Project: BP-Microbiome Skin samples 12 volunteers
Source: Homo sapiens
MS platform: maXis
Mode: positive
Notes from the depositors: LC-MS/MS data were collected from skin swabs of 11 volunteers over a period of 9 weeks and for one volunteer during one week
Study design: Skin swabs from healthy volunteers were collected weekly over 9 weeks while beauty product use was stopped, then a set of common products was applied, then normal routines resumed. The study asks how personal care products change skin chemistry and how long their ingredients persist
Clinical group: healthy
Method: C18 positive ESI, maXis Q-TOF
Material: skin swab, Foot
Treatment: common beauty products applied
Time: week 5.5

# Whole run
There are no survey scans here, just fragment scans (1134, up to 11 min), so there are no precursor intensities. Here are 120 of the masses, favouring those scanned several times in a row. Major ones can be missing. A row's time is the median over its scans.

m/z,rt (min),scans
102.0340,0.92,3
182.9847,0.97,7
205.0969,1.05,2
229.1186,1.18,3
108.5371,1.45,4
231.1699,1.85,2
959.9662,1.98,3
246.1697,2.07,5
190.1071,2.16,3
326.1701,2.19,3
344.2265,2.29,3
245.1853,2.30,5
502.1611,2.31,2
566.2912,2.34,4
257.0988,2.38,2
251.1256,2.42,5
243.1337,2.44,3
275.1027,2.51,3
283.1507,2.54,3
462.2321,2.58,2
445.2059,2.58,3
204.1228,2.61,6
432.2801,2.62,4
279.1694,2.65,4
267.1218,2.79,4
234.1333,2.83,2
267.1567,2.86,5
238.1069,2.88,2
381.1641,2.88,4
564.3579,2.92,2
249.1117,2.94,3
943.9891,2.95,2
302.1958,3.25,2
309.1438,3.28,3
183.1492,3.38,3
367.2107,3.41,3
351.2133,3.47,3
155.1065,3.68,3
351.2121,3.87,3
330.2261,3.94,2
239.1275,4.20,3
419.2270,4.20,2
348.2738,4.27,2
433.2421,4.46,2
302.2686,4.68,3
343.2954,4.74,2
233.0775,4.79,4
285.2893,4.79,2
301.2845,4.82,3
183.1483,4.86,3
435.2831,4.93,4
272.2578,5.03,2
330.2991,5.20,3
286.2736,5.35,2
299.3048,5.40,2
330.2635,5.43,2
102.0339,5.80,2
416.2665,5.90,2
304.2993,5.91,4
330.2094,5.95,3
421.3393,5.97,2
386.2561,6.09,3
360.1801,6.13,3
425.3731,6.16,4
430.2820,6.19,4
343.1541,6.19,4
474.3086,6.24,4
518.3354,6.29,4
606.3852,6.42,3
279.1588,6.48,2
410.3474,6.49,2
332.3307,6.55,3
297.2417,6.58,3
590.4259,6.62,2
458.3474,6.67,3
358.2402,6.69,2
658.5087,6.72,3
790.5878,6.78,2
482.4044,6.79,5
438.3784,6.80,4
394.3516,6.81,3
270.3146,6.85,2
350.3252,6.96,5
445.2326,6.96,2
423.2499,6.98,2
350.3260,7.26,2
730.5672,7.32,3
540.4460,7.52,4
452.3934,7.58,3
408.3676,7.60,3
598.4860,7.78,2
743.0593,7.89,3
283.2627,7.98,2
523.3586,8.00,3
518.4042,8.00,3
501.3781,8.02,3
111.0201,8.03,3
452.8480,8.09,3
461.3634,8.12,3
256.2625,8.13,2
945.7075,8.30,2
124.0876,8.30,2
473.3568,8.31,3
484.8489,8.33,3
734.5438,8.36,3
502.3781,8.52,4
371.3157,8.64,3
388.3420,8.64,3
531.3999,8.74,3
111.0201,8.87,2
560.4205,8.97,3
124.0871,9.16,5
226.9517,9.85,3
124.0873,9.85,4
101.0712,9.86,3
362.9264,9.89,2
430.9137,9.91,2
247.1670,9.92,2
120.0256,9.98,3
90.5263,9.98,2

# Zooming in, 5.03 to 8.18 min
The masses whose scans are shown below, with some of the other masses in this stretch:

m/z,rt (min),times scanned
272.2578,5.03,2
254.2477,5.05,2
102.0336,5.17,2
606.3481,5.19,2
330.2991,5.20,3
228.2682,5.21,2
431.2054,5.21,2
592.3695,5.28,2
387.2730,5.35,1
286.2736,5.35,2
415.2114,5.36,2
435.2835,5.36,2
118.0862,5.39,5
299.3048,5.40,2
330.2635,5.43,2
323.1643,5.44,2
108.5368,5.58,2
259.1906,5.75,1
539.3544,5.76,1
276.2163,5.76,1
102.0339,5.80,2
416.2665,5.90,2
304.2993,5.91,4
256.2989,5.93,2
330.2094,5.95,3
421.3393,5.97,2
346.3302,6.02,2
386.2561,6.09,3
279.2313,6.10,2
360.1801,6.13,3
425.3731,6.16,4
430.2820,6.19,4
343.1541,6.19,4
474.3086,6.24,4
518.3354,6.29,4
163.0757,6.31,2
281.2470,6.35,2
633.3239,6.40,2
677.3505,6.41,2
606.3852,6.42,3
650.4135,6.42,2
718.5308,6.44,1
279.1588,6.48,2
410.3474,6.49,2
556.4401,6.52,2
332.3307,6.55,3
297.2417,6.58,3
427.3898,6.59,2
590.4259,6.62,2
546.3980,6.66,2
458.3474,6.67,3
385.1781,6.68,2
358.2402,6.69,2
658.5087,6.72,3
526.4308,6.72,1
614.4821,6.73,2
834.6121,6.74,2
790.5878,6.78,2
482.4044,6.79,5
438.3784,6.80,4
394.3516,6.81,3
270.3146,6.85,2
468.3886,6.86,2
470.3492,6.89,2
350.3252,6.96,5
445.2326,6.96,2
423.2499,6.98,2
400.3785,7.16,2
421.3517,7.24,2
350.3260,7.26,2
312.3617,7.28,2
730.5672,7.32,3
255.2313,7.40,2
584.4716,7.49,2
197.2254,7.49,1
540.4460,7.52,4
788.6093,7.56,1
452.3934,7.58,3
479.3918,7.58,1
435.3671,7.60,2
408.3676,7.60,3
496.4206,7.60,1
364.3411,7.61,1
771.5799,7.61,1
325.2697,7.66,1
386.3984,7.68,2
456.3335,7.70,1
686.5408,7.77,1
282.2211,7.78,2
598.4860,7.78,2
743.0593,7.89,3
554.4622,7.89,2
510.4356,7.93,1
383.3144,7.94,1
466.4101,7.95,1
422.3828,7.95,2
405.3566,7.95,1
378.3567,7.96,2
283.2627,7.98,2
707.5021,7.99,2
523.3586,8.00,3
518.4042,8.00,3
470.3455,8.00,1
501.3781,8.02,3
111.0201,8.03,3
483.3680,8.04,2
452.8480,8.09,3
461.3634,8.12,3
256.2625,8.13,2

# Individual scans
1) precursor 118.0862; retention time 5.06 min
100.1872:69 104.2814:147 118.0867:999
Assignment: Best ion formula, uncertain: C5H12NO2+. A better scan would help confirm this.

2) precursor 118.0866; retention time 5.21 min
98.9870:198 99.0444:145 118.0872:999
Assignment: The ion is C5H12NO2+. A better scan would help confirm this.

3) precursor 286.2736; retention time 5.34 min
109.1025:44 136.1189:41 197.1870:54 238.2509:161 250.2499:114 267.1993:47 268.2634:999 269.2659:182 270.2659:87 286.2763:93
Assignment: Likely formula C17H35NO2 ([M+H]+, ion C17H36NO2+). A better scan would help confirm this. (p = 0.75).
Fragment ions: 109.1025 = C8H13+; 238.2509 = C16H32N+ (CH4O2 lost); 268.2634 = C17H34NO+ (H2O lost); 286.2763 = C17H36NO2+ precursor

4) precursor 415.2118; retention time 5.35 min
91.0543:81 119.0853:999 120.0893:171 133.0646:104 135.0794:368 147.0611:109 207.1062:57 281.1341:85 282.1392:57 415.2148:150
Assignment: Likely formula C24H30O6 ([M+H]+, ion C24H31O6+). (p = 0.84).
Fragment ions: 91.0543 = C7H7+; 119.0853 = C9H11+; 133.0646 = C9H9O+; 135.0794 = C9H11O+; 281.1341 = C22H17+; 415.2148 = C24H31O6+ precursor

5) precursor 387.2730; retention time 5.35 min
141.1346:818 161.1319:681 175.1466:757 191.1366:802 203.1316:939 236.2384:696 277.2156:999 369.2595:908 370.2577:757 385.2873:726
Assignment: Neutral losses: H2O to 369.2595.

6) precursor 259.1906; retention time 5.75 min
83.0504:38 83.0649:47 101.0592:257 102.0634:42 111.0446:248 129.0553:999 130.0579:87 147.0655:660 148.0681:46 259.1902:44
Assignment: [M+H]+ of C14H26O4, probably dibutyladipate, CCCCOC(=O)CCCCC(=O)OCCCC. (p = 0.73). Likely class: Fatty Acyls.
Chance of each structure for C14H26O4 [M+H]+: dibutyladipate, CCCCOC(=O)CCCCC(=O)OCCCC: 0.73; Diisobutyl adipate, CC(C)COC(=O)CCCCC(=O)OCC(C)C: 0.06; other: 0.21
Fragment ions: 101.0592 = C5H9O2+ (C9H18O2 lost); 111.0446 = C6H7O2+; 129.0553 = C6H9O3+ (C8H18O lost); 147.0655 = C6H11O4+ (C8H16 lost); 259.1902 = C14H27O4+ precursor

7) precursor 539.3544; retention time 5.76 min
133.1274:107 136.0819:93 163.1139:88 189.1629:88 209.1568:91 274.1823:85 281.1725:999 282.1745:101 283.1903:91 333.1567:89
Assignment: Elutes with scan 6, and the two masses fit one molecule, C14H26O4, as [M+H]+ there and [2M+Na]+ here. [2M+Na]+ of C14H26O4, probably dibutyladipate, CCCCOC(=O)CCCCC(=O)OCCCC. (p = 0.72). Likely class: Fatty Acyls. This ion alone may not settle the call.
Fragment ions: 283.1903 = C16H27O4+; 333.1567 = C15H25O8+

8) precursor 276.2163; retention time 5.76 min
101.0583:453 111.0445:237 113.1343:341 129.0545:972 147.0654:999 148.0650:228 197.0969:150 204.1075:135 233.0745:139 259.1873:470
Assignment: Comes out with scan 6, and the two masses fit one molecule, C14H26O4, as [M+H]+ there and [M+NH4]+ here. So this ion is probably C14H30NO4+.
Fragment ions: 101.0583 = C5H9O2+ (C9H21NO2 lost); 111.0445 = C6H7O2+; 129.0545 = C6H9O3+; 147.0654 = C6H11O4+ (C8H19N lost)

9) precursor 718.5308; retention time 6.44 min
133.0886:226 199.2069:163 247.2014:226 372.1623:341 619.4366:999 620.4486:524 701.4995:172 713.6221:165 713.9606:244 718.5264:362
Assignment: Neutral losses: NH3 to 701.4995.

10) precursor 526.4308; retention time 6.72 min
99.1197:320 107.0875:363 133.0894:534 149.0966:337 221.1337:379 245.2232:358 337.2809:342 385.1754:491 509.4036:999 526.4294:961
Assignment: Best ion formula, uncertain: C27H60NO8+. A better scan would help confirm this. Some main peaks are unassigned, so the spectrum may be mixed.

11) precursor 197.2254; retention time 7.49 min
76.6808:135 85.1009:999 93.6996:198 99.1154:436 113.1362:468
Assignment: Best ion formula, uncertain: C14H29+. A better scan would help confirm this. (p = 0.77).
Fragment ions: 85.1009 = C6H13+ (C8H16 lost); 99.1154 = C7H15+ (C7H14 lost)

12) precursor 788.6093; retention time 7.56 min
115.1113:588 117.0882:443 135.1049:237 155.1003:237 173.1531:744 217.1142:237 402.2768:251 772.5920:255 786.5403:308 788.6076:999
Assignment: Best ion formula, uncertain: C40H86NO13+. This ion alone may not settle the call.

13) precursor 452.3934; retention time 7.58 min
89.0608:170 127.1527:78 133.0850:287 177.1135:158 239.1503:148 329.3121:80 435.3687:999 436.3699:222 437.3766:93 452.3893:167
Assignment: Likely formula C24H50O6 ([M+NH4]+, ion C24H54NO6+). (p = 0.93). Likely class: Organooxygen compounds. A better scan would help confirm this.
Chance of each structure for C24H50O6 [M+NH4]+: CCCCCCCCCCCCCCOCCOCCOCCOCCOCCO: 0.47; other: 0.53
Fragment ions: 239.1503 = C10H23O6+; 435.3687 = C24H51O6+ (NH3 lost); 452.3893 = C24H54NO6+ precursor

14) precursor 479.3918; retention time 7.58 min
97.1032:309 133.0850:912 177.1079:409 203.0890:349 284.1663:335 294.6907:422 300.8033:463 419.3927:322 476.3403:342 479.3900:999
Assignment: Best ion formula, uncertain: C26H55O7+. A better scan would help confirm this. Some main peaks are unassigned, so the spectrum may be mixed.

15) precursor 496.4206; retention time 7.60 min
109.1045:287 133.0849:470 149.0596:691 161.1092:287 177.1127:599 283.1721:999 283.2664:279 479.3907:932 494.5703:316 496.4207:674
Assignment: Likely formula C26H54O7 ([M+NH4]+, ion C26H58NO7+).

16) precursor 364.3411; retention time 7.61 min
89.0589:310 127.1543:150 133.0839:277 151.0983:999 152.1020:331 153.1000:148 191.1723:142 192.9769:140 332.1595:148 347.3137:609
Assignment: Best ion formula, uncertain: C20H46NO4+. A better scan would help confirm this. Some main peaks are unassigned, so the spectrum may be mixed.

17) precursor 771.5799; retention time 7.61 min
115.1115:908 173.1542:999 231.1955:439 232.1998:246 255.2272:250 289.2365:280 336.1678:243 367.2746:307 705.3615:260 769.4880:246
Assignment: The ion is C40H83O13+. A better scan would help confirm this. Some main peaks are unassigned, so the spectrum may be mixed.

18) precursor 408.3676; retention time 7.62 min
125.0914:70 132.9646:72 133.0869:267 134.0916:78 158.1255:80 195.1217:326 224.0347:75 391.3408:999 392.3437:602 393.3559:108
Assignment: Likely formula C22H46O5 ([M+NH4]+, ion C22H50NO5+). A better scan would help confirm this. (p = 0.70).
Chance of each structure for C22H46O5 [M+NH4]+: 2-[2-[2-(2-tetradecoxyethoxy)ethoxy]ethoxy]ethanol, CCCCCCCCCCCCCCOCCOCCOCCOCCO: 0.24; other: 0.76
Fragment ions: 195.1217 = C8H19O5+; 391.3408 = C22H47O5+ (NH3 lost)

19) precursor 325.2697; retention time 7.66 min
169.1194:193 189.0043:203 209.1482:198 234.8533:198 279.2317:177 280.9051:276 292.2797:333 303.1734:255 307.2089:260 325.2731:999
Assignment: Best ion formula, uncertain: C18H38NaO3+. This ion alone may not settle the call.

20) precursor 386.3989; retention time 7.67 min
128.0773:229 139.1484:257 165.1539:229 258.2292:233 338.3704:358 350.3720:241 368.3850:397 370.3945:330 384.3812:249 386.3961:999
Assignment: Best ion formula, uncertain: C24H52NO2+.

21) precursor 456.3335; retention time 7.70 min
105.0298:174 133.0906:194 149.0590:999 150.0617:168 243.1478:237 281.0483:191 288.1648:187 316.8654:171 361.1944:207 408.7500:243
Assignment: Best ion formula, uncertain: C25H46NO6+. Some main peaks are unassigned, so the spectrum may be mixed.

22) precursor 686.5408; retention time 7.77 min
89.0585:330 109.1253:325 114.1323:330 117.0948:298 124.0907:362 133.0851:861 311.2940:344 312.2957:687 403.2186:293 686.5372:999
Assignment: Best ion formula, uncertain: C35H76NO11+. A better scan would help confirm this. Some main peaks are unassigned, so the spectrum may be mixed.

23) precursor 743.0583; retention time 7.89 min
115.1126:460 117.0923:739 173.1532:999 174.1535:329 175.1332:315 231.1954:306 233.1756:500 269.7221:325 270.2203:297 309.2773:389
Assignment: Fragments with one fitting formula: 117.0923 C6H13O2+, 115.1126 C7H15O+.

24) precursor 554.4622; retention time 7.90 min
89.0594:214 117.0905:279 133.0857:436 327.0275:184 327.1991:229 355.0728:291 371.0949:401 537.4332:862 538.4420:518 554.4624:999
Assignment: The ion is C29H64NO8+. A better scan would help confirm this.

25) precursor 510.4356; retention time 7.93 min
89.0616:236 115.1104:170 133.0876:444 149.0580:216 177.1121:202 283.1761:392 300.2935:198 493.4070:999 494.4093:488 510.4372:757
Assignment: Best ion formula, uncertain: C27H60NO7+.

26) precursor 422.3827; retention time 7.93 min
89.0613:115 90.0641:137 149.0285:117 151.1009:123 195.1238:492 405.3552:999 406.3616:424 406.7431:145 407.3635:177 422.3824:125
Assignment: Best ion formula, uncertain: C23H52NO5+. A better scan would help confirm this.

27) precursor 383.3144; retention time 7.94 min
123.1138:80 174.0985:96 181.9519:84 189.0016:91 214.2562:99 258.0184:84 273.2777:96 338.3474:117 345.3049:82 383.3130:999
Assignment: Best ion formula, uncertain: C21H44NaO4+. This ion alone may not settle the call.

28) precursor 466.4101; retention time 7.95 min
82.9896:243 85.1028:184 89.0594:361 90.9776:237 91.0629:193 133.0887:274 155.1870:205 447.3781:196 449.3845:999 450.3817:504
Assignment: Best ion formula, uncertain: C25H56NO6+. A better scan would help confirm this. Some main peaks are unassigned, so the spectrum may be mixed.

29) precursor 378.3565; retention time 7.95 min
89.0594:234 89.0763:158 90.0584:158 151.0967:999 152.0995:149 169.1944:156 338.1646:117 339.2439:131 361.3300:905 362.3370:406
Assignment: Likely formula C21H44O4 ([M+NH4]+, ion C21H48NO4+). A better scan would help confirm this. (p = 0.70).
Chance of each structure for C21H44O4 [M+NH4]+: 2-[2-(2-pentadecoxyethoxy)ethoxy]ethanol, CCCCCCCCCCCCCCCOCCOCCOCCO: 0.30; other: 0.70
Fragment ions: 151.0967 = C6H15O4+; 169.1944 = C12H25+; 361.3300 = C21H45O4+ (NH3 lost)

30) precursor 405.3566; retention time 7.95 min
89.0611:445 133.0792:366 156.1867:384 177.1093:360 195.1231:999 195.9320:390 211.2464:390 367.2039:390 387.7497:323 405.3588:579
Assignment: Best ion formula, uncertain: C23H49O5+. A better scan would help confirm this.

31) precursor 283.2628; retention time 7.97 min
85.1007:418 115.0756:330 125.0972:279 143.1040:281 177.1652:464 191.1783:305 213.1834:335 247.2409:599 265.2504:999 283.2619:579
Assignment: Likely the lipid FA 18:1 (C18H34O2, [M+H]+). (p = 0.80).
Fragment ions: 85.1007 = C6H13+ (C12H22O2 lost); 115.0756 = C6H11O2+ (C12H24 lost); 125.0972 = C8H13O+ (C10H22O lost); 213.1834 = C13H25O2+ (C5H10 lost); 247.2409 = C18H31+ (2 H2O lost); 265.2504 = C18H33O+ (H2O lost); 283.2619 = C18H35O2+ precursor

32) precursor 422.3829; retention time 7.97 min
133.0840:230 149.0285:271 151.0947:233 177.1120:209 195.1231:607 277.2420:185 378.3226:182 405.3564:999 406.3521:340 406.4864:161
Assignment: Best ion formula, uncertain: C23H52NO5+.

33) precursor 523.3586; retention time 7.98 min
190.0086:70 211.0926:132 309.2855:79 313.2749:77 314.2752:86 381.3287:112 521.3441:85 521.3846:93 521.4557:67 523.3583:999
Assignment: Best ion formula, uncertain: C28H52NaO7+. This ion alone may not settle the call.

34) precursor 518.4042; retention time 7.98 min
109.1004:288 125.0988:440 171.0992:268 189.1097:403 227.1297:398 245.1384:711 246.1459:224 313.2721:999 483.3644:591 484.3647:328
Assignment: The ion is C28H56NO7+. A better scan would help confirm this.

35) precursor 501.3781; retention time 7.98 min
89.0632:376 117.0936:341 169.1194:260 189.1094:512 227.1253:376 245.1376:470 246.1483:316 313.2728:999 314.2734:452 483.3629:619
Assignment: Best ion formula, uncertain: C28H53O7+. This ion alone may not settle the call. Some main peaks are unassigned, so the spectrum may be mixed.

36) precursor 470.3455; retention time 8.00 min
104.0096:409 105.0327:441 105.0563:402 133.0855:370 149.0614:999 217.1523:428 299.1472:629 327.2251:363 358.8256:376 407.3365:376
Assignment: Best ion formula, uncertain: C26H48NO6+. A better scan would help confirm this. Some main peaks are unassigned, so the spectrum may be mixed.

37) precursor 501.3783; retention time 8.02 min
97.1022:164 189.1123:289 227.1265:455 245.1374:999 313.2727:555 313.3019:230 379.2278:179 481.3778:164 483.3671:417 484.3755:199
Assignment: Best ion formula, uncertain: C28H53O7+.
Fragment ions: 97.1022 = C7H13+; 189.1123 = C9H17O4+; 227.1265 = C12H19O4+; 245.1374 = C12H21O5+; 313.2727 = C19H37O3+ (C9H16O4 lost); 483.3671 = C28H51O6+ (H2O lost)

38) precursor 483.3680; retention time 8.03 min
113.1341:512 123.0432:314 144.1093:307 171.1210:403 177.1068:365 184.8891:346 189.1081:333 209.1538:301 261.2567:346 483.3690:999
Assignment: Best ion formula, uncertain: C28H51O6+. May be an in-source fragment. Some main peaks are unassigned, so the spectrum may be mixed.

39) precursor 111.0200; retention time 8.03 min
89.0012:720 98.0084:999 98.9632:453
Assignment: Best ion formula, uncertain: C2H8O3P+. A better scan would help confirm this. Some main peaks are unassigned, so the spectrum may be mixed.

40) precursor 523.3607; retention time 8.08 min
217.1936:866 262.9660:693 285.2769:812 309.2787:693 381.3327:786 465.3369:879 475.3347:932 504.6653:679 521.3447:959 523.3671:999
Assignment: The ion is C28H52NaO7+. This ion alone may not settle the call.

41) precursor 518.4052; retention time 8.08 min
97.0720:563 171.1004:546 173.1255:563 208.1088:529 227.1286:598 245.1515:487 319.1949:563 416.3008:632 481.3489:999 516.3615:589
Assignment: The ion is C28H56NO7+. A better scan would help confirm this. Some main peaks are unassigned, so the spectrum may be mixed.

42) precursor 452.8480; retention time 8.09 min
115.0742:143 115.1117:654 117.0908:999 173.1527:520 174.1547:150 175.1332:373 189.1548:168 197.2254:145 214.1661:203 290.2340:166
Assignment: No annotation.

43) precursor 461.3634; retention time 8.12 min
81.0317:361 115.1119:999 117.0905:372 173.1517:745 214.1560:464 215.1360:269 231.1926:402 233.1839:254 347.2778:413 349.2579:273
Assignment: Best ion formula, uncertain: C29H49O4+. Some main peaks are unassigned, so the spectrum may be mixed.

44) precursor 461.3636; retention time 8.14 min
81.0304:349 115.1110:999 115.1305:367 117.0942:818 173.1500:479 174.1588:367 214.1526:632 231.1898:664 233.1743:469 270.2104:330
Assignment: Best ion formula, uncertain: C29H49O4+. A better scan would help confirm this. Some main peaks are unassigned, so the spectrum may be mixed.

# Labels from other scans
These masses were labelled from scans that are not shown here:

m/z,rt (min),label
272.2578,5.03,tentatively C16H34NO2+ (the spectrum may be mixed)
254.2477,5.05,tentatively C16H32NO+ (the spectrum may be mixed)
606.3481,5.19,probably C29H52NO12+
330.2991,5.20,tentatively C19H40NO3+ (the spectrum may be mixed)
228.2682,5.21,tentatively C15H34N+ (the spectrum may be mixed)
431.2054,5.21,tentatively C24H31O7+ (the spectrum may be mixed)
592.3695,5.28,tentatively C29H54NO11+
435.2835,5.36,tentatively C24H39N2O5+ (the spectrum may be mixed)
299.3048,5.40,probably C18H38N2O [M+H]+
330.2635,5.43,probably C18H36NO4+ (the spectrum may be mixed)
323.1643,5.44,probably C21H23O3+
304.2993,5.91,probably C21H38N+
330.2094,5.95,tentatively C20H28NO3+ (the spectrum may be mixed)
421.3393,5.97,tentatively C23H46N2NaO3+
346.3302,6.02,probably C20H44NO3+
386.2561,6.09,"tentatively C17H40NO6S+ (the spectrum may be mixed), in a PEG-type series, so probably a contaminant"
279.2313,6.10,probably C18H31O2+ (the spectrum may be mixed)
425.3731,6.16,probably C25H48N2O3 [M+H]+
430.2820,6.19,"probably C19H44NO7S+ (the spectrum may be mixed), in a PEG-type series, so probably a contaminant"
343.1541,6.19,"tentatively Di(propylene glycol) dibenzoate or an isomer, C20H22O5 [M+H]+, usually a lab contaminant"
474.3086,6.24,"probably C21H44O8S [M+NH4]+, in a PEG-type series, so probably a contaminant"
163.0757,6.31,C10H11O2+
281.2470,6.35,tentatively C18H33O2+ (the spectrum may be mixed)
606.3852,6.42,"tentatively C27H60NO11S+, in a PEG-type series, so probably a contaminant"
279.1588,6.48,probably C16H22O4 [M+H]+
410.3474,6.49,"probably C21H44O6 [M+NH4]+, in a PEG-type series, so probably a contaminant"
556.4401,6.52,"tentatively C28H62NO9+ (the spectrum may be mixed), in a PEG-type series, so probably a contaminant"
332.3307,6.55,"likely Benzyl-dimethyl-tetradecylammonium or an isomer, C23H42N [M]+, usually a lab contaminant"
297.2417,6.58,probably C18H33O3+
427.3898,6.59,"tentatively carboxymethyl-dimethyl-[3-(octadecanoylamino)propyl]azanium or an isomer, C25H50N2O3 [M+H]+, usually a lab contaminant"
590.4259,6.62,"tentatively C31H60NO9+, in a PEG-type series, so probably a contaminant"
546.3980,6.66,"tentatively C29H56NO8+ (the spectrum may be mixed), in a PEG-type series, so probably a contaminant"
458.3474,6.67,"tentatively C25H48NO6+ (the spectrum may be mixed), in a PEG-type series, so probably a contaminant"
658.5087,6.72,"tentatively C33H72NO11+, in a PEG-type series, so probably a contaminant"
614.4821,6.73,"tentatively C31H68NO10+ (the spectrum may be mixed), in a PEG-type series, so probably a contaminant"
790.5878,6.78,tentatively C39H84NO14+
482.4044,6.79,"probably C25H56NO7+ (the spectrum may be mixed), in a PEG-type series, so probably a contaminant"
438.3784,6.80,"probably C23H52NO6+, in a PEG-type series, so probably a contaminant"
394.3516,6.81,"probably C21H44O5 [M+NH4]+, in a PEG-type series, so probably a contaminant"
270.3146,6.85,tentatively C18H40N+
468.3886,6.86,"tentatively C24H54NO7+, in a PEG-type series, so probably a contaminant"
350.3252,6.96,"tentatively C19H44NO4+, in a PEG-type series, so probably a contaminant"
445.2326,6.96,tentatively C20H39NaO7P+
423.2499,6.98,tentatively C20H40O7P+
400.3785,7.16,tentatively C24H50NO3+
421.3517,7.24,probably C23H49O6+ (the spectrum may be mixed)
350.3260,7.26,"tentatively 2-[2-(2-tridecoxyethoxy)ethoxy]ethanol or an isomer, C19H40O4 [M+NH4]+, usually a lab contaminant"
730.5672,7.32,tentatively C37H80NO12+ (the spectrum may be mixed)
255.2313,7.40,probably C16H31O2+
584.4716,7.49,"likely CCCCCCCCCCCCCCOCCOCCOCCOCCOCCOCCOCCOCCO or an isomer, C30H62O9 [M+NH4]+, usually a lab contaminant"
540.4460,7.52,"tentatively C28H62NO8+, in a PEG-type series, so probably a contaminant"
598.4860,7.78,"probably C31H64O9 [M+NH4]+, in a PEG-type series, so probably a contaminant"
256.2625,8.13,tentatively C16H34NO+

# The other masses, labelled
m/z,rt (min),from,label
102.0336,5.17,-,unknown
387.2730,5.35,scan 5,unknown
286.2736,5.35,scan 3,probably C17H35NO2 [M+H]+
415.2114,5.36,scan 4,probably C24H30O6 [M+H]+
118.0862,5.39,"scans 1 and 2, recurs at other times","tentatively C5H12NO2+ (perhaps background, or a peak's tail)"
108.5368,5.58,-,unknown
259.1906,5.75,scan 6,"likely dibutyladipate, C14H26O4 [M+H]+, usually a lab contaminant"
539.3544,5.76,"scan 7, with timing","probably [2M+Na]+ of the molecule that gives 259.1906 (likely dibutyladipate), usually a lab contaminant"
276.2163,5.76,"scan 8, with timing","probably [M+NH4]+ of the molecule that gives 259.1906 (likely dibutyladipate), usually a lab contaminant"
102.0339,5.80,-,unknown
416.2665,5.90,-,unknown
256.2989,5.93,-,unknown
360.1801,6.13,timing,"probably [M+NH4]+ of the molecule that gives 343.1541 (tentatively Di(propylene glycol) dibenzoate or an isomer), usually a lab contaminant"
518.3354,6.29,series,"probably an ethoxylated polymer, one of a series 44.026 Da apart in neutral mass"
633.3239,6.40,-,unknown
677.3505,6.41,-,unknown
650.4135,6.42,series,"probably an ethoxylated polymer, one of a series 44.026 Da apart in neutral mass"
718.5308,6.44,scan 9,unknown
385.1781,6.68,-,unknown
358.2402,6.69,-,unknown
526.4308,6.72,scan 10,"tentatively C27H60NO8+ (the spectrum may be mixed), in a PEG-type series, so probably a contaminant"
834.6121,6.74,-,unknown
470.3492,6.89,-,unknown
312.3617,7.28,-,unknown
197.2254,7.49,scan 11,tentatively C14H29+
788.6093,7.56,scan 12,tentatively C40H86NO13+
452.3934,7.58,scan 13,"probably C24H50O6 [M+NH4]+, in a PEG-type series, so probably a contaminant"
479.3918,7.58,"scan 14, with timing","probably [M+H]+ of the molecule that gives 496.4206 (C26H54O7), in a PEG-type series, so probably a contaminant"
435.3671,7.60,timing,"probably [M+H]+ of the molecule that gives 452.3934 (C24H50O6), in a PEG-type series, so probably a contaminant"
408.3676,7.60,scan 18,"probably C22H46O5 [M+NH4]+, in a PEG-type series, so probably a contaminant"
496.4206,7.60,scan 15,"probably C26H54O7 [M+NH4]+, in a PEG-type series, so probably a contaminant"
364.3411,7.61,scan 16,"tentatively C20H46NO4+ (the spectrum may be mixed), in a PEG-type series, so probably a contaminant"
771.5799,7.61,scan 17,probably C40H83O13+ (the spectrum may be mixed)
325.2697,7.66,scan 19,tentatively C18H38NaO3+
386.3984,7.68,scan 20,tentatively C24H52NO2+
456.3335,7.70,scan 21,tentatively C25H46NO6+ (the spectrum may be mixed)
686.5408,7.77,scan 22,tentatively C35H76NO11+ (the spectrum may be mixed)
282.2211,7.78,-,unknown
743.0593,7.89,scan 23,unknown
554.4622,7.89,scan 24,"probably C29H64NO8+, in a PEG-type series, so probably a contaminant"
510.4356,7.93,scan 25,"tentatively C27H60NO7+, in a PEG-type series, so probably a contaminant"
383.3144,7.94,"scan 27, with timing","probably [M+Na]+ of the molecule that gives 378.3567 (C21H44O4), in a PEG-type series, so probably a contaminant"
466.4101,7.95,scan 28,"tentatively C25H56NO6+ (the spectrum may be mixed), in a PEG-type series, so probably a contaminant"
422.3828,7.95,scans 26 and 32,"tentatively C23H52NO5+, in a PEG-type series, so probably a contaminant"
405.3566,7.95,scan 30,tentatively C23H49O5+
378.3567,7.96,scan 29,"probably C21H44O4 [M+NH4]+, in a PEG-type series, so probably a contaminant"
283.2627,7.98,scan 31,"likely FA 18:1, C18H34O2 [M+H]+"
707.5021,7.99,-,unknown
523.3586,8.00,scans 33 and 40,tentatively C28H52NaO7+
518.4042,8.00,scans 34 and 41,probably C28H56NO7+
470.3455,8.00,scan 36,tentatively C26H48NO6+ (the spectrum may be mixed)
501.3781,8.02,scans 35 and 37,tentatively C28H53O7+ (the spectrum may be mixed)
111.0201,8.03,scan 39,tentatively C2H8O3P+ (the spectrum may be mixed)
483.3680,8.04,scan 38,tentatively C28H51O6+ (the spectrum may be mixed)
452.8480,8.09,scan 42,unknown
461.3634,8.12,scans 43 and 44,tentatively C29H49O4+ (the spectrum may be mixed)

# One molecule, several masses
- At 5.75 min, 3 masses probably come from one molecule, likely dibutyladipate (C14H26O4), usually a lab contaminant: 259.1906 [M+H]+, 276.2163 [M+NH4]+ and 539.3544 [2M+Na]+.
- At 6.19 min, 2 masses probably come from one molecule, tentatively Di(propylene glycol) dibenzoate or an isomer (C20H22O5), usually a lab contaminant: 343.1541 [M+H]+ and 360.1801 [M+NH4]+.
- At 7.58 min, 2 masses probably come from one molecule, C24H50O6, in a PEG-type series, so probably a contaminant: 452.3934 [M+NH4]+ and 435.3671 [M+H]+.
- At 7.60 min, 2 masses probably come from one molecule, C26H54O7, in a PEG-type series, so probably a contaminant: 496.4206 [M+NH4]+ and 479.3918 [M+H]+.
- At 7.96 min, 2 masses probably come from one molecule, C21H44O4, in a PEG-type series, so probably a contaminant: 378.3567 [M+NH4]+ and 383.3144 [M+Na]+.